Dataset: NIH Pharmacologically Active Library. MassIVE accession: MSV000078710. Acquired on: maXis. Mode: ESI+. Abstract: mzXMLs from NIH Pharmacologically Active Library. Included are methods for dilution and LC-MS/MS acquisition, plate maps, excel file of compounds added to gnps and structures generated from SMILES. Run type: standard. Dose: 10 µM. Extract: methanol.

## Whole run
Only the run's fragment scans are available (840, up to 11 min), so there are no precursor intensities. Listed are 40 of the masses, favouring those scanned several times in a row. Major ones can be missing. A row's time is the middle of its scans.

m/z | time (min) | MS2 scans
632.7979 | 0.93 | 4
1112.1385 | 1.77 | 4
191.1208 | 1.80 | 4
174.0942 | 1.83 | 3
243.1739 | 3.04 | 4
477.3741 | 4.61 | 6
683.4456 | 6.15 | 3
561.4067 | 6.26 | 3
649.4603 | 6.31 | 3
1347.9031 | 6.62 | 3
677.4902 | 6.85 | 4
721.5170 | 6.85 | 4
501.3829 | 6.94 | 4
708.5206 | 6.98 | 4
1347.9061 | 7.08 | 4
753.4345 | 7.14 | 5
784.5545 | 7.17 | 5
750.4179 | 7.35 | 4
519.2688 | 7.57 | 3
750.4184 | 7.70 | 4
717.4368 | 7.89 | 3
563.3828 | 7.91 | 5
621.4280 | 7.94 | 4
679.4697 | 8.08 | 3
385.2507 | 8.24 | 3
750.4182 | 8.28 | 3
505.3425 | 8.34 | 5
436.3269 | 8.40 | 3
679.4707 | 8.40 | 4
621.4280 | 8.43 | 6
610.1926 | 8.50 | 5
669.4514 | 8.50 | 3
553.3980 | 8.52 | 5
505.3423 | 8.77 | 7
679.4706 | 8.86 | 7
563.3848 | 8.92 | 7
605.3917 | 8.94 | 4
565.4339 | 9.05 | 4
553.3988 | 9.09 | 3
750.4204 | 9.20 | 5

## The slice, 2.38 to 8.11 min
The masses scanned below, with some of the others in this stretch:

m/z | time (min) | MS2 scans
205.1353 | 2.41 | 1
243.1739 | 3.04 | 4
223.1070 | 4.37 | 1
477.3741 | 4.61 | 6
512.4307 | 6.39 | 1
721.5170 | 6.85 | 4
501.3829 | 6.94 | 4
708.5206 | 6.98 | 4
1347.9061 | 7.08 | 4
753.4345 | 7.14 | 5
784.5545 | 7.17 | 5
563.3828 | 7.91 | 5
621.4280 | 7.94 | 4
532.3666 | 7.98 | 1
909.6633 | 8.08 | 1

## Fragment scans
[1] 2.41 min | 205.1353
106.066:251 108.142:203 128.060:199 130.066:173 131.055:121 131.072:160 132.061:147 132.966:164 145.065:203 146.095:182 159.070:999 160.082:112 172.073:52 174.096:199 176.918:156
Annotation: Likely formula C12H16N2O ([M+H]+, ion C12H17N2O+). Some main peaks are unassigned, so the spectrum may be mixed.

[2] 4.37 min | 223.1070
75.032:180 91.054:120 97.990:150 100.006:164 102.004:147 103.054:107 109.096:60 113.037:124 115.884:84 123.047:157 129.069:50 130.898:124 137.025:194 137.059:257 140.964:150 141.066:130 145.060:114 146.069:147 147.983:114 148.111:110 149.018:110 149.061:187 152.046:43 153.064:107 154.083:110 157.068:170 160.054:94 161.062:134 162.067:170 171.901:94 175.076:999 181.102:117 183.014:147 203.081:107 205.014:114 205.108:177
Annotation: Tentative composition C11H15N2O3+. A better scan would help confirm this.

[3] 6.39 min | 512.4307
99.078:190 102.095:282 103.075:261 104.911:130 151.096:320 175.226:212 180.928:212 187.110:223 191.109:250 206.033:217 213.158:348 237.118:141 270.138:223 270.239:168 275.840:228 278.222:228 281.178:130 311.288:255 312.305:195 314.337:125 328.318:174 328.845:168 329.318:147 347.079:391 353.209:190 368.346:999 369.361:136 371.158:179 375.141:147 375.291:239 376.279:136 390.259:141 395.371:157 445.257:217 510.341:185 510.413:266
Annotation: Tentative composition C30H58NO5+. Some main peaks are unassigned, so the spectrum may be mixed.

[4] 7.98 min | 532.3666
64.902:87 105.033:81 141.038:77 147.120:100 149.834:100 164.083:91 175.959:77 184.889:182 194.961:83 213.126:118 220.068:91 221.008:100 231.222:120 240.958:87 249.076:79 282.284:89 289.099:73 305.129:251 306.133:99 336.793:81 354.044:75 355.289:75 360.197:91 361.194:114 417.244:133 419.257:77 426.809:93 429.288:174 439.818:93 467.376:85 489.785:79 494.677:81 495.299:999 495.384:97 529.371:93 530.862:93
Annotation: Tentative composition C32H51KN3O+. Another ion of the same compound would help confirm this.

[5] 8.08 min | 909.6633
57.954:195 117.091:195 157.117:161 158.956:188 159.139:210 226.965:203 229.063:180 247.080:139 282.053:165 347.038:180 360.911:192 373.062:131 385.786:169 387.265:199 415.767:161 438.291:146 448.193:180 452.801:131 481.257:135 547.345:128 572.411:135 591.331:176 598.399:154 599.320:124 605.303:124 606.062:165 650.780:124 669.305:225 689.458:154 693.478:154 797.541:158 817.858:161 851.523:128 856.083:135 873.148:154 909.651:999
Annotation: Tentative composition C52H93O12+. Another ion of the same compound would help confirm this.

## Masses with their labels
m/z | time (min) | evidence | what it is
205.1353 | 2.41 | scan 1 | probably C12H16N2O [M+H]+ (the spectrum may be mixed)
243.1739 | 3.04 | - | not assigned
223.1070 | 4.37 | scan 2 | tentatively C11H15N2O3+
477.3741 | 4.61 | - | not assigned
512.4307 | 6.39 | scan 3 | tentatively C30H58NO5+ (the spectrum may be mixed)
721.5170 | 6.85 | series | likely an ethoxylated polymer, one of a series 44.026 Da apart in neutral mass
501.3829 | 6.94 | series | likely an ethoxylated polymer, one of a series 44.026 Da apart in neutral mass
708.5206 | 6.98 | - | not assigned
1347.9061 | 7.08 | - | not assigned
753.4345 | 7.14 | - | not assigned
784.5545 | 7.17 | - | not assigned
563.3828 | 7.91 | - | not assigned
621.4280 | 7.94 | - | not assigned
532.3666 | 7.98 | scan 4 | tentatively C32H51KN3O+
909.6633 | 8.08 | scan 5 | tentatively C52H93O12+